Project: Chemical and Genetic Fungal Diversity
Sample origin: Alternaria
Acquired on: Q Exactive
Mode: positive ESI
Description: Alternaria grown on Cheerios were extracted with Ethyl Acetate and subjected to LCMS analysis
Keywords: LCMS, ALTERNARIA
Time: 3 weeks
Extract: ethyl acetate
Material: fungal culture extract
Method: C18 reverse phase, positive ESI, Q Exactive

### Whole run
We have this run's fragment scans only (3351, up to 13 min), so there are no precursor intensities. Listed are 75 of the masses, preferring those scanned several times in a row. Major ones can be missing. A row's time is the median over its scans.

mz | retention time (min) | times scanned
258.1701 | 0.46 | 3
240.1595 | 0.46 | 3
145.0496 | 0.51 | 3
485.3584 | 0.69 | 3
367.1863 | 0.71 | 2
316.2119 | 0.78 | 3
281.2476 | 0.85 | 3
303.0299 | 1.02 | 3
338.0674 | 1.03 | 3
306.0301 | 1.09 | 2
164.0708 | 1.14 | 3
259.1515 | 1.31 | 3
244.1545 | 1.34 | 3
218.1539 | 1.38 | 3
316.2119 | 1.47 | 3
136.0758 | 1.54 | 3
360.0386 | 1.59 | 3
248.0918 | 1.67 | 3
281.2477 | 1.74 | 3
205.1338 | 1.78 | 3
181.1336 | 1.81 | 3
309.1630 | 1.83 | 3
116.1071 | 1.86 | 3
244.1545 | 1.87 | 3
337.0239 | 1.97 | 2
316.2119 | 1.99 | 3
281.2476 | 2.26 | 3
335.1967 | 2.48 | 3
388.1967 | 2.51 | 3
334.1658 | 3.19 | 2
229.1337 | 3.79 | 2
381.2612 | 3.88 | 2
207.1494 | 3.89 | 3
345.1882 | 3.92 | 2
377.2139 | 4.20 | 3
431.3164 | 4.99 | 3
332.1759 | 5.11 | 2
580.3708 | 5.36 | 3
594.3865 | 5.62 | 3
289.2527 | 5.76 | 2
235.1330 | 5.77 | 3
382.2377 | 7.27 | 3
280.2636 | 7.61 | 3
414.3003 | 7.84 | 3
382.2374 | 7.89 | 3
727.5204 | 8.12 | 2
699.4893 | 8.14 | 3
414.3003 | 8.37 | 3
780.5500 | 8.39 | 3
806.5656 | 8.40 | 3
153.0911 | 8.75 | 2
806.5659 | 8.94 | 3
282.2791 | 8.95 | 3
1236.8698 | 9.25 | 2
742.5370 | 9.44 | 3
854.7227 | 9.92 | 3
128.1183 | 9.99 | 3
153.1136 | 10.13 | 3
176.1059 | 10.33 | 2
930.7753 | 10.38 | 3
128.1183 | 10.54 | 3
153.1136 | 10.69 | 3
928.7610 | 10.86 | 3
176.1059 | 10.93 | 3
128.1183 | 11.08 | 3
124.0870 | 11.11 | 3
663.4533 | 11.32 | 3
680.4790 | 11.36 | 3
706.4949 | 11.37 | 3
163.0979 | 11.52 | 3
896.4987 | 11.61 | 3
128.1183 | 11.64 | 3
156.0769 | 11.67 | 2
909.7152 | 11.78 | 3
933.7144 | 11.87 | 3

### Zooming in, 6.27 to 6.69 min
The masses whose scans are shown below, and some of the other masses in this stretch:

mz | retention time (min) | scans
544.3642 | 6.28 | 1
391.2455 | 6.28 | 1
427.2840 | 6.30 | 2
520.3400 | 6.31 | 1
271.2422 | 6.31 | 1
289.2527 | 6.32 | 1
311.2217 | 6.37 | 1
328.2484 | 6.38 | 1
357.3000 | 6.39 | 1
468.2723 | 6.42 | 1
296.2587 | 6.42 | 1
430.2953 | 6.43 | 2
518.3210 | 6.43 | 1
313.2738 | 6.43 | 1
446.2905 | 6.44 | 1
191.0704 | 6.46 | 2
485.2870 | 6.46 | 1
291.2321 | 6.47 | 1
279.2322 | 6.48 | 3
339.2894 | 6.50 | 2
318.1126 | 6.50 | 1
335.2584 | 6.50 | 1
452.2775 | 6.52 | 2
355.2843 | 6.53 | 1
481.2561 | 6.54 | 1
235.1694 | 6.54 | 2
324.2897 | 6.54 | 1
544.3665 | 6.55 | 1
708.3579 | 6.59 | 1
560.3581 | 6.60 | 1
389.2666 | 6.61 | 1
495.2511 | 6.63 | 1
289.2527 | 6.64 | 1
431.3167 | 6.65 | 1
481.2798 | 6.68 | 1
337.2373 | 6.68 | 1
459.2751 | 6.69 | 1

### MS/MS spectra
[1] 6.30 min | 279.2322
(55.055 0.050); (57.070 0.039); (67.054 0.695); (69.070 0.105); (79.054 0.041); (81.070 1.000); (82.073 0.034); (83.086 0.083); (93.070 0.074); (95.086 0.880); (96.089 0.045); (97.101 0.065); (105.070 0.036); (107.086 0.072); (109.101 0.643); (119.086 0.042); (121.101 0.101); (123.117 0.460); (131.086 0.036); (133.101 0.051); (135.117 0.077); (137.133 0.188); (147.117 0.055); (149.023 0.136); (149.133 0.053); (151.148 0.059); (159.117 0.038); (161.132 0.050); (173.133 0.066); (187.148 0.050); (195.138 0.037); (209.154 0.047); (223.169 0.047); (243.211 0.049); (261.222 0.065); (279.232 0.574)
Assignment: Composition C18H31O2+; not identified further. Class: Fatty Acyls.
Peak formulas, by exact mass:
- m/z 279.232 C18H31O2+ precursor
- m/z 261.222 C18H29O+
- m/z 243.211 C18H27+
- m/z 223.169 C14H23O2+
- m/z 209.154 C13H21O2+
- m/z 161.132 C12H17+
- m/z 151.148 C11H19+
- m/z 149.133 C11H17+
- m/z 147.117 C11H15+
- m/z 137.133 C10H17+
- m/z 135.117 C10H15+
- m/z 133.101 C10H13+
- m/z 123.117 C9H15+
- m/z 121.101 C9H13+
- m/z 119.086 C9H11+
- m/z 109.101 C8H13+
- m/z 107.086 C8H11+
- m/z 97.101 C7H13+
- m/z 95.086 C7H11+
- m/z 93.070 C7H9+
- m/z 83.086 C6H11+
- m/z 81.070 C6H9+
- m/z 79.054 C6H7+
- m/z 69.070 C5H9+
- m/z 67.054 C5H7+
- m/z 55.055 C4H7+

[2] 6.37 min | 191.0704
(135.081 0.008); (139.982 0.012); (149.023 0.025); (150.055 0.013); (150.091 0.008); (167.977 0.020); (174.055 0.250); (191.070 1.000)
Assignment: Best ion formula, uncertain: C11H11O3+. This scan alone may not settle the call.

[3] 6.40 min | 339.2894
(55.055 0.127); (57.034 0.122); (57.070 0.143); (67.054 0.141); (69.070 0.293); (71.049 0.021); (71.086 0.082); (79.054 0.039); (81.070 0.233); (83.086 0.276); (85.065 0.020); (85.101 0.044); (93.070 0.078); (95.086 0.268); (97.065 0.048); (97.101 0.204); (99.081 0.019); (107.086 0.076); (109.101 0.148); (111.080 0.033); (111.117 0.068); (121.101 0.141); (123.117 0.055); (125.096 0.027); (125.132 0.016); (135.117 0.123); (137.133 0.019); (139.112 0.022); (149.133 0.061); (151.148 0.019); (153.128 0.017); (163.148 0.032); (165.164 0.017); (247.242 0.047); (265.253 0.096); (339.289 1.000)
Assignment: Composition C21H39O3+; not identified further. Class: Glycerolipids.
Peak formulas, by exact mass:
- m/z 339.289 C21H39O3+ precursor
- m/z 265.253 C18H33O+
- m/z 247.242 C18H31+
- m/z 165.164 C12H21+
- m/z 163.148 C12H19+
- m/z 153.128 C10H17O+
- m/z 151.148 C11H19+
- m/z 149.133 C11H17+
- m/z 139.112 C9H15O+
- m/z 137.133 C10H17+
- m/z 135.117 C10H15+
- m/z 125.132 C9H17+
- m/z 125.096 C8H13O+
- m/z 123.117 C9H15+
- m/z 121.101 C9H13+
- m/z 111.117 C8H15+
- m/z 111.080 C7H11O+
- m/z 109.101 C8H13+
- m/z 107.086 C8H11+
- m/z 99.081 C6H11O+
- m/z 97.101 C7H13+
- m/z 97.065 C6H9O+
- m/z 95.086 C7H11+
- m/z 93.070 C7H9+
- m/z 85.101 C6H13+
- m/z 85.065 C5H9O+
- m/z 83.086 C6H11+
- m/z 81.070 C6H9+
- m/z 79.054 C6H7+
- m/z 71.086 C5H11+
- m/z 71.049 C4H7O+
- m/z 69.070 C5H9+
- m/z 67.054 C5H7+
- m/z 57.070 C4H9+
- m/z 57.034 C3H5O+
- m/z 55.055 C4H7+

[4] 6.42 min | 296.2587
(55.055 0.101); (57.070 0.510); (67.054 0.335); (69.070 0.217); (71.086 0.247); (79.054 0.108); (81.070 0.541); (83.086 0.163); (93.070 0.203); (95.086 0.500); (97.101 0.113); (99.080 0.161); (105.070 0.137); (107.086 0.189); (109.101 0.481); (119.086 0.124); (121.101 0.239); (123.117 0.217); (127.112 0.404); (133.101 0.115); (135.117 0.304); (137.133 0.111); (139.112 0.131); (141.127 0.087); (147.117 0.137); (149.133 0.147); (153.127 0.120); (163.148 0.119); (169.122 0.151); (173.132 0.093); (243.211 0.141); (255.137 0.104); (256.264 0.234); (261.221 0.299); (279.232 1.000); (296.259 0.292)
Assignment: Composition C18H34NO2+; not identified further.
Peak formulas, by exact mass:
- m/z 296.259 C18H34NO2+ precursor
- m/z 279.232 C18H31O2+
- m/z 261.221 C18H29O+
- m/z 243.211 C18H27+
- m/z 169.122 C10H17O2+
- m/z 163.148 C12H19+
- m/z 153.127 C10H17O+
- m/z 149.133 C11H17+
- m/z 147.117 C11H15+
- m/z 141.127 C9H17O+
- m/z 139.112 C9H15O+
- m/z 137.133 C10H17+
- m/z 135.117 C10H15+
- m/z 133.101 C10H13+
- m/z 127.112 C8H15O+
- m/z 123.117 C9H15+
- m/z 121.101 C9H13+
- m/z 119.086 C9H11+
- m/z 109.101 C8H13+
- m/z 107.086 C8H11+
- m/z 105.070 C8H9+
- m/z 99.080 C6H11O+
- m/z 97.101 C7H13+
- m/z 95.086 C7H11+
- m/z 93.070 C7H9+
- m/z 83.086 C6H11+
- m/z 81.070 C6H9+
- m/z 79.054 C6H7+
- m/z 71.086 C5H11+
- m/z 69.070 C5H9+
- m/z 67.054 C5H7+
- m/z 57.070 C4H9+
- m/z 55.055 C4H7+

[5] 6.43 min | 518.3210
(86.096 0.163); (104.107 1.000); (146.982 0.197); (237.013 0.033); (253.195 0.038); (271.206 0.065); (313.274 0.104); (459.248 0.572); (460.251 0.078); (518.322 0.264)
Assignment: Lipid LPC 16:0 (C24H50NO7P, [M+Na]+), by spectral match. (lysophosphatidylcholine).
Peak formulas, by exact mass:
- m/z 518.322 C24H50NNaO7P+ precursor
- m/z 459.248 C21H41NaO7P+
- m/z 313.274 C19H37O3+
- m/z 146.982 C2H5NaO4P+
- m/z 104.107 C5H14NO+
- m/z 86.096 C5H12N+

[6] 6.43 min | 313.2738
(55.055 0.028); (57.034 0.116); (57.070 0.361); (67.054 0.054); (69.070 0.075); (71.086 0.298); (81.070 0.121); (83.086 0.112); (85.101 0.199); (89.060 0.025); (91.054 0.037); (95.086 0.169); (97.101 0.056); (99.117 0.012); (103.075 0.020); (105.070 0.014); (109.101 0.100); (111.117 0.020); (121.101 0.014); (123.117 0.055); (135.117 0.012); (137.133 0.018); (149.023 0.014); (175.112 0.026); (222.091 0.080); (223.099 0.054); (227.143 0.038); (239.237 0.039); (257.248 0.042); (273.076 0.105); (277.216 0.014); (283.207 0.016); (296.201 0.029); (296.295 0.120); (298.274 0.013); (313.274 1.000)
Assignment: Composition C19H37O3+; not identified further. Class: Glycerolipids.
Peak formulas, by exact mass:
- m/z 313.274 C19H37O3+ precursor
- m/z 257.248 C16H33O2+
- m/z 239.237 C16H31O+
- m/z 137.133 C10H17+
- m/z 123.117 C9H15+
- m/z 111.117 C8H15+
- m/z 109.101 C8H13+
- m/z 103.075 C5H11O2+
- m/z 97.101 C7H13+
- m/z 95.086 C7H11+
- m/z 91.054 C7H7+
- m/z 85.101 C6H13+
- m/z 83.086 C6H11+
- m/z 81.070 C6H9+
- m/z 71.086 C5H11+
- m/z 69.070 C5H9+
- m/z 67.054 C5H7+
- m/z 57.070 C4H9+
- m/z 57.034 C3H5O+
- m/z 55.055 C4H7+

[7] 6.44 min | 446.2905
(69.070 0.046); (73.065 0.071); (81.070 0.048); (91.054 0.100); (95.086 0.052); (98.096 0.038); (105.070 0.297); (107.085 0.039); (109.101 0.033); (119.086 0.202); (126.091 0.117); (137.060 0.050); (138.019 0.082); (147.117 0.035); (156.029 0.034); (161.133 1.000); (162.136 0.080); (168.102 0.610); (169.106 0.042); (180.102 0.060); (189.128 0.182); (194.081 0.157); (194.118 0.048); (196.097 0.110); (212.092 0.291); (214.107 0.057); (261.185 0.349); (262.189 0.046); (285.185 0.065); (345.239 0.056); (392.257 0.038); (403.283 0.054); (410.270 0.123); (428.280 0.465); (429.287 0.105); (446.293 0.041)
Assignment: Composition C26H40NO5+; not identified further.
Peak formulas, by exact mass:
- m/z 446.293 C26H40NO5+ precursor
- m/z 429.287 C26H39NO4+•
- m/z 428.280 C26H38NO4+
- m/z 410.270 C26H36NO3+
- m/z 285.185 C19H25O2+
- m/z 261.185 C17H25O2+
- m/z 214.107 C10H16NO4+
- m/z 212.092 C10H14NO4+
- m/z 196.097 C10H14NO3+
- m/z 194.118 C11H16NO2+
- m/z 194.081 C10H12NO3+
- m/z 189.128 C13H17O+
- m/z 180.102 C10H14NO2+
- m/z 168.102 C9H14NO2+
- m/z 161.133 C12H17+
- m/z 138.019 C6H4NO3+
- m/z 137.060 C8H9O2+
- m/z 126.091 C7H12NO+
- m/z 119.086 C9H11+
- m/z 105.070 C8H9+
- m/z 95.086 C7H11+
- m/z 91.054 C7H7+
- m/z 81.070 C6H9+
- m/z 73.065 C4H9O+
- m/z 69.070 C5H9+

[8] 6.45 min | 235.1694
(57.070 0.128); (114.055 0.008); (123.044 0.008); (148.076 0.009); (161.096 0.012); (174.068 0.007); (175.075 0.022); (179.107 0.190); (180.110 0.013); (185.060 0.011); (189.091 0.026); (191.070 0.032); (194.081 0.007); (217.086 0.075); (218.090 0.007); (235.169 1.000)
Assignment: Likely formula C15H22O2 ([M+H]+, ion C15H23O2+).
Peak formulas, by exact mass:
- m/z 235.169 C15H23O2+ precursor
- m/z 179.107 C11H15O2+
- m/z 161.096 C11H13O+
- m/z 123.044 C7H7O2+
- m/z 57.070 C4H9+
Structure candidates for C15H22O2 [M+H]+, most likely first:
- 3,5-Ditert-butyl-4-hydroxybenzaldehyde, CC(C)(C)c1cc(C=O)cc(C(C)(C)C)c1O: 0.38
- 3,5-Di-tert-butylsalicylaldehyde, CC(C)(C)c1cc(C=O)c(O)c(C(C)(C)C)c1: 0.19
- 3,5-Di-tert-butylbenzoic acid, CC(C)(C)c1cc(C(=O)O)cc(C(C)(C)C)c1: 0.04
- something else: 0.39

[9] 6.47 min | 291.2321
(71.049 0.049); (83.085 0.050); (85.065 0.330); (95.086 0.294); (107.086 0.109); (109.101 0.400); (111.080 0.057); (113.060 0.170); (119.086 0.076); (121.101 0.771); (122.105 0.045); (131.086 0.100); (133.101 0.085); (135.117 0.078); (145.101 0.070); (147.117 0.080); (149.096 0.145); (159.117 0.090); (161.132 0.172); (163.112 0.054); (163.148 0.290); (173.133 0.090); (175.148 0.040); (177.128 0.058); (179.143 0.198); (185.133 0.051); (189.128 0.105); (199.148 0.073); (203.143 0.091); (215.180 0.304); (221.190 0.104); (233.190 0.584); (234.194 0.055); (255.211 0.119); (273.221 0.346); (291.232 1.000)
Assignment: Likely formula C19H30O2 ([M+H]+, ion C19H31O2+).
Peak formulas, by exact mass:
- m/z 291.232 C19H31O2+ precursor
- m/z 273.221 C19H29O+
- m/z 255.211 C19H27+
- m/z 233.190 C16H25O+
- m/z 221.190 C15H25O+
- m/z 215.180 C16H23+
- m/z 203.143 C14H19O+
- m/z 189.128 C13H17O+
- m/z 179.143 C12H19O+
- m/z 177.128 C12H17O+
- m/z 175.148 C13H19+
- m/z 173.133 C13H17+
- m/z 163.148 C12H19+
- m/z 163.112 C11H15O+
- m/z 161.132 C12H17+
- m/z 159.117 C12H15+
- m/z 149.096 C10H13O+
- m/z 147.117 C11H15+
- m/z 145.101 C11H13+
- m/z 135.117 C10H15+
- m/z 133.101 C10H13+
- m/z 131.086 C10H11+
- m/z 121.101 C9H13+
- m/z 119.086 C9H11+
- m/z 113.060 C6H9O2+
- m/z 111.080 C7H11O+
- m/z 109.101 C8H13+
- m/z 107.086 C8H11+
- m/z 95.086 C7H11+
- m/z 85.065 C5H9O+
- m/z 83.085 C6H11+
- m/z 71.049 C4H7O+
Structure candidates for C19H30O2 [M+H]+, most likely first:
- CC(=O)CCC1C(=O)CCC2C1CCC1(C)CCCCC21: 0.08
- CC(=O)CCC1C(=O)CCC2C1CCC1CCCCC12C: 0.04
- something else: 0.88

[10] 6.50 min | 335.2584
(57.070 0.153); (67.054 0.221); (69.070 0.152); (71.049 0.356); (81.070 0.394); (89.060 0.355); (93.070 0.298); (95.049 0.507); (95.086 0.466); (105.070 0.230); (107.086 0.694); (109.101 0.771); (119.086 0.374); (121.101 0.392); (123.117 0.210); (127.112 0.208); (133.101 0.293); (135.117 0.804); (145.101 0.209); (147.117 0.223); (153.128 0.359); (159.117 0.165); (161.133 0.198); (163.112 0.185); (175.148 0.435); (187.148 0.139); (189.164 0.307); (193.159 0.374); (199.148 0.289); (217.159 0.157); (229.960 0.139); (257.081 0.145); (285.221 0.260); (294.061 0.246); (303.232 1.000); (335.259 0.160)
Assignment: Composition C21H35O3+; not identified further.
Peak formulas, by exact mass:
- m/z 335.259 C21H35O3+ precursor
- m/z 303.232 C20H31O2+
- m/z 285.221 C20H29O+
- m/z 217.159 C15H21O+
- m/z 193.159 C13H21O+
- m/z 189.164 C14H21+
- m/z 187.148 C14H19+
- m/z 175.148 C13H19+
- m/z 163.112 C11H15O+
- m/z 161.133 C12H17+
- m/z 159.117 C12H15+
- m/z 153.128 C10H17O+
- m/z 147.117 C11H15+
- m/z 145.101 C11H13+
- m/z 135.117 C10H15+
- m/z 133.101 C10H13+
- m/z 127.112 C8H15O+
- m/z 123.117 C9H15+
- m/z 121.101 C9H13+
- m/z 119.086 C9H11+
- m/z 109.101 C8H13+
- m/z 107.086 C8H11+
- m/z 105.070 C8H9+
- m/z 95.086 C7H11+
- m/z 95.049 C6H7O+
- m/z 93.070 C7H9+
- m/z 81.070 C6H9+
- m/z 71.049 C4H7O+
- m/z 69.070 C5H9+
- m/z 67.054 C5H7+
- m/z 57.070 C4H9+

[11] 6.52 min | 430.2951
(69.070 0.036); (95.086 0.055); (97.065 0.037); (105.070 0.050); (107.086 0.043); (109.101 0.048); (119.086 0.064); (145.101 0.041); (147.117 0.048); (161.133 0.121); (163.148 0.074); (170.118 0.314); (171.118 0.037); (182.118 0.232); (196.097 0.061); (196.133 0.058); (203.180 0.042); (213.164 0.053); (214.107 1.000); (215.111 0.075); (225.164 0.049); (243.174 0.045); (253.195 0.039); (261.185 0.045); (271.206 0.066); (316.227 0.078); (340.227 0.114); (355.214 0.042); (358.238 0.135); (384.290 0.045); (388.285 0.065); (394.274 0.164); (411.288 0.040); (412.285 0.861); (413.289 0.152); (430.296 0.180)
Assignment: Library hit: CCC(C)c1c(O)c(C(=O)C2C3C(C)CC(C)CC3C=CC2C2(C)OC2C)c(O)n1C; C26H39NO4; [M+H]+.
Peak formulas, by exact mass:
- m/z 430.296 C26H40NO4+ precursor
- m/z 412.285 C26H38NO3+
- m/z 394.274 C26H36NO2+
- m/z 388.285 C24H38NO3+
- m/z 384.290 C25H38NO2+
- m/z 358.238 C22H32NO3+ (piece *C1C=CC2CC(C)CC(C)C2C1C(=O)c1c(O)c(C(C)CC)n(C)c1O)
- m/z 340.227 C22H30NO2+
- m/z 316.227 C20H30NO2+
- m/z 261.185 C17H25O2+ (piece *C(=O)C1C2C(C)CC(C)CC2C=CC1C1(C)OC1C)
- m/z 243.174 C17H23O+
- m/z 225.164 C17H21+
- m/z 214.107 C10H16NO4+
- m/z 213.164 C16H21+
- m/z 196.133 C11H18NO2+
- m/z 196.097 C10H14NO3+ (piece *C(=O)c1c(O)c(C(C)CC)n(C)c1O)
- m/z 182.118 C10H16NO2+
- m/z 171.118 C13H15+
- m/z 170.118 C9H16NO2+ (piece *c1c(O)c(C(C)CC)n(C)c1O)
- m/z 163.148 C12H19+
- m/z 161.133 C12H17+
- m/z 147.117 C11H15+
- m/z 145.101 C11H13+
- m/z 119.086 C9H11+
- m/z 109.101 C8H13+
- m/z 107.086 C8H11+
- m/z 105.070 C8H9+
- m/z 97.065 C6H9O+
- m/z 95.086 C7H11+
- m/z 69.070 C5H9+

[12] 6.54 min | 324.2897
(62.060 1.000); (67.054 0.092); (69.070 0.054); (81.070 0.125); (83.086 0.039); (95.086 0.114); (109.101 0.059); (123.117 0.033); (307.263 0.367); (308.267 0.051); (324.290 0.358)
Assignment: Lipid NAE 18:2 (C20H37NO2, [M+H]+); chains and positions are not fixed.
Peak formulas, by exact mass:
- m/z 324.290 C20H38NO2+ precursor
- m/z 307.263 C20H35O2+
- m/z 109.101 C8H13+
- m/z 95.086 C7H11+
- m/z 81.070 C6H9+
- m/z 69.070 C5H9+
- m/z 67.054 C5H7+
- m/z 62.060 C2H8NO+

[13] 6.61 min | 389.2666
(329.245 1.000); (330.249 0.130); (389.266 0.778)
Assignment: Likely formula C22H38O4 ([M+Na]+, ion C22H38NaO4+). Class: Prenol lipids.
Peak formulas, by exact mass:
- m/z 389.266 C22H38NaO4+ precursor
- m/z 329.245 C20H34NaO2+
Structure candidates for C22H38O4 [M+Na]+, most likely first:
- CC(=O)OC1(C)CCC2C(C)(C)CCCC2(C)C1CCC(C)CC(=O)O: 0.07
- C=CC(C)(O)CCC1C(C)(O)CC(OC(C)=O)C2C(C)(C)CCCC21C: 0.05
- something else: 0.88

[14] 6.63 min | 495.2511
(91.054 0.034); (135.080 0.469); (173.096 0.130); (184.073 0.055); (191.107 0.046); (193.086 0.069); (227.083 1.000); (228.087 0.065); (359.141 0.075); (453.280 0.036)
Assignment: Likely formula C27H39ClO6 ([M+H]+, ion C27H40ClO6+). Class: Benzene and substituted derivatives.
Peak formulas, by exact mass:
- m/z 227.083 C12H16ClO2+
- m/z 193.086 C11H13O3+
- m/z 191.107 C12H15O2+
- m/z 173.096 C12H13O+
- m/z 135.080 C9H11O+
Structure candidates for C27H39ClO6 [M+H]+, most likely first:
- CCCCOCCOCC(O)COc1ccc(C(C)(C)c2ccc(OCC(O)CCl)cc2)cc1 (in silico): 0.22
- something else: 0.78

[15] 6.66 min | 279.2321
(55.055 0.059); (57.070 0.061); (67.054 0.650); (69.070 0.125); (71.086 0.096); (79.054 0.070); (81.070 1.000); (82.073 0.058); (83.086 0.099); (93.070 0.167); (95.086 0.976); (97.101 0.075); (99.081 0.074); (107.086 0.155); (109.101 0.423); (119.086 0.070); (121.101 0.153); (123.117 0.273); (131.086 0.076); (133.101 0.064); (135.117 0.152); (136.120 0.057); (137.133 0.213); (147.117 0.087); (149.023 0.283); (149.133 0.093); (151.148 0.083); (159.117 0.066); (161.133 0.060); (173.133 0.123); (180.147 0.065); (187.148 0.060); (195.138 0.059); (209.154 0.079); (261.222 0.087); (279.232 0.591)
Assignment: Composition C18H31O2+; not identified further.
Peak formulas, by exact mass:
- m/z 279.232 C18H31O2+ precursor
- m/z 261.222 C18H29O+
- m/z 209.154 C13H21O2+
- m/z 195.138 C12H19O2+
- m/z 161.133 C12H17+
- m/z 151.148 C11H19+
- m/z 149.133 C11H17+
- m/z 147.117 C11H15+
- m/z 137.133 C10H17+
- m/z 135.117 C10H15+
- m/z 133.101 C10H13+
- m/z 131.086 C10H11+
- m/z 123.117 C9H15+
- m/z 121.101 C9H13+
- m/z 119.086 C9H11+
- m/z 109.101 C8H13+
- m/z 107.086 C8H11+
- m/z 99.081 C6H11O+
- m/z 97.101 C7H13+
- m/z 95.086 C7H11+
- m/z 93.070 C7H9+
- m/z 83.086 C6H11+
- m/z 81.070 C6H9+
- m/z 79.054 C6H7+
- m/z 71.086 C5H11+
- m/z 69.070 C5H9+
- m/z 67.054 C5H7+
- m/z 57.070 C4H9+
- m/z 55.055 C4H7+

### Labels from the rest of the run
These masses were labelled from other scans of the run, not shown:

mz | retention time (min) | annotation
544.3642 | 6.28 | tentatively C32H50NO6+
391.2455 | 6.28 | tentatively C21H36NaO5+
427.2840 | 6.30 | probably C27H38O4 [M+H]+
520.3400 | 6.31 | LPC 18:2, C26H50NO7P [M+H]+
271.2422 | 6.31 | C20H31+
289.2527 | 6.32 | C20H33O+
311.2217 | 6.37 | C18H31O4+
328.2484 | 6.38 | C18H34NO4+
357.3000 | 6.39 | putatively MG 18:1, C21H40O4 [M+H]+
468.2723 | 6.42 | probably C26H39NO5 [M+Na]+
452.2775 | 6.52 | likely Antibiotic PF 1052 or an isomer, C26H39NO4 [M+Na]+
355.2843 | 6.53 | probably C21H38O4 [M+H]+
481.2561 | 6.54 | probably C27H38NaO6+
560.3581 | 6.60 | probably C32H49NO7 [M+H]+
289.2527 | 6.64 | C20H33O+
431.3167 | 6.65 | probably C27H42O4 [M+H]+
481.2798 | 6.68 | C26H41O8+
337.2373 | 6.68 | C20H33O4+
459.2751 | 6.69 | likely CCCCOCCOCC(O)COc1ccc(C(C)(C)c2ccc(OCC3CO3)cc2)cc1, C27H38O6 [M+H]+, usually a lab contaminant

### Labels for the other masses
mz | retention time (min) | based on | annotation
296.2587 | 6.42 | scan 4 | C18H34NO2+
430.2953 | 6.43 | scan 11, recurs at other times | putatively CCC(C)c1c(O)c(C(=O)C2C3C(C)CC(C)CC3C=CC2C2(C)OC2C)c(O)n1C, C26H39NO4 [M+H]+ (perhaps background, or a peak's tail)
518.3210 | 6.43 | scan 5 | putatively LPC 16:0, C24H50NO7P [M+Na]+
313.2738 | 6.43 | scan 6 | C19H37O3+
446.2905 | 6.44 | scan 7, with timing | probably [M+H]+ of the molecule that gives 468.2723 (C26H39NO5)
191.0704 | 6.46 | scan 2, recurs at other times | tentatively C11H11O3+ (perhaps background, or a peak's tail)
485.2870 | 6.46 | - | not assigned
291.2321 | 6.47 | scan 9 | probably C19H30O2 [M+H]+
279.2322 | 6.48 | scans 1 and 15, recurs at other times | C18H31O2+ (perhaps background, or a peak's tail)
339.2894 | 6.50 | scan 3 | C21H39O3+
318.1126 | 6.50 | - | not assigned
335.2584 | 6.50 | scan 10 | C21H35O3+
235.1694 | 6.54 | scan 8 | probably C15H22O2 [M+H]+
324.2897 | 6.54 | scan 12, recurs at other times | NAE 18:2, C20H37NO2 [M+H]+ (perhaps background, or a peak's tail)
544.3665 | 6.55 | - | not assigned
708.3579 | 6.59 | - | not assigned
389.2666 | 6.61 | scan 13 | probably C22H38O4 [M+Na]+
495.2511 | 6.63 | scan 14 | probably C27H39ClO6 [M+H]+

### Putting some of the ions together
- At 6.42 min, 2 masses probably come from one molecule, C26H39NO5: 468.2723 [M+Na]+ and 446.2905 [M+H]+.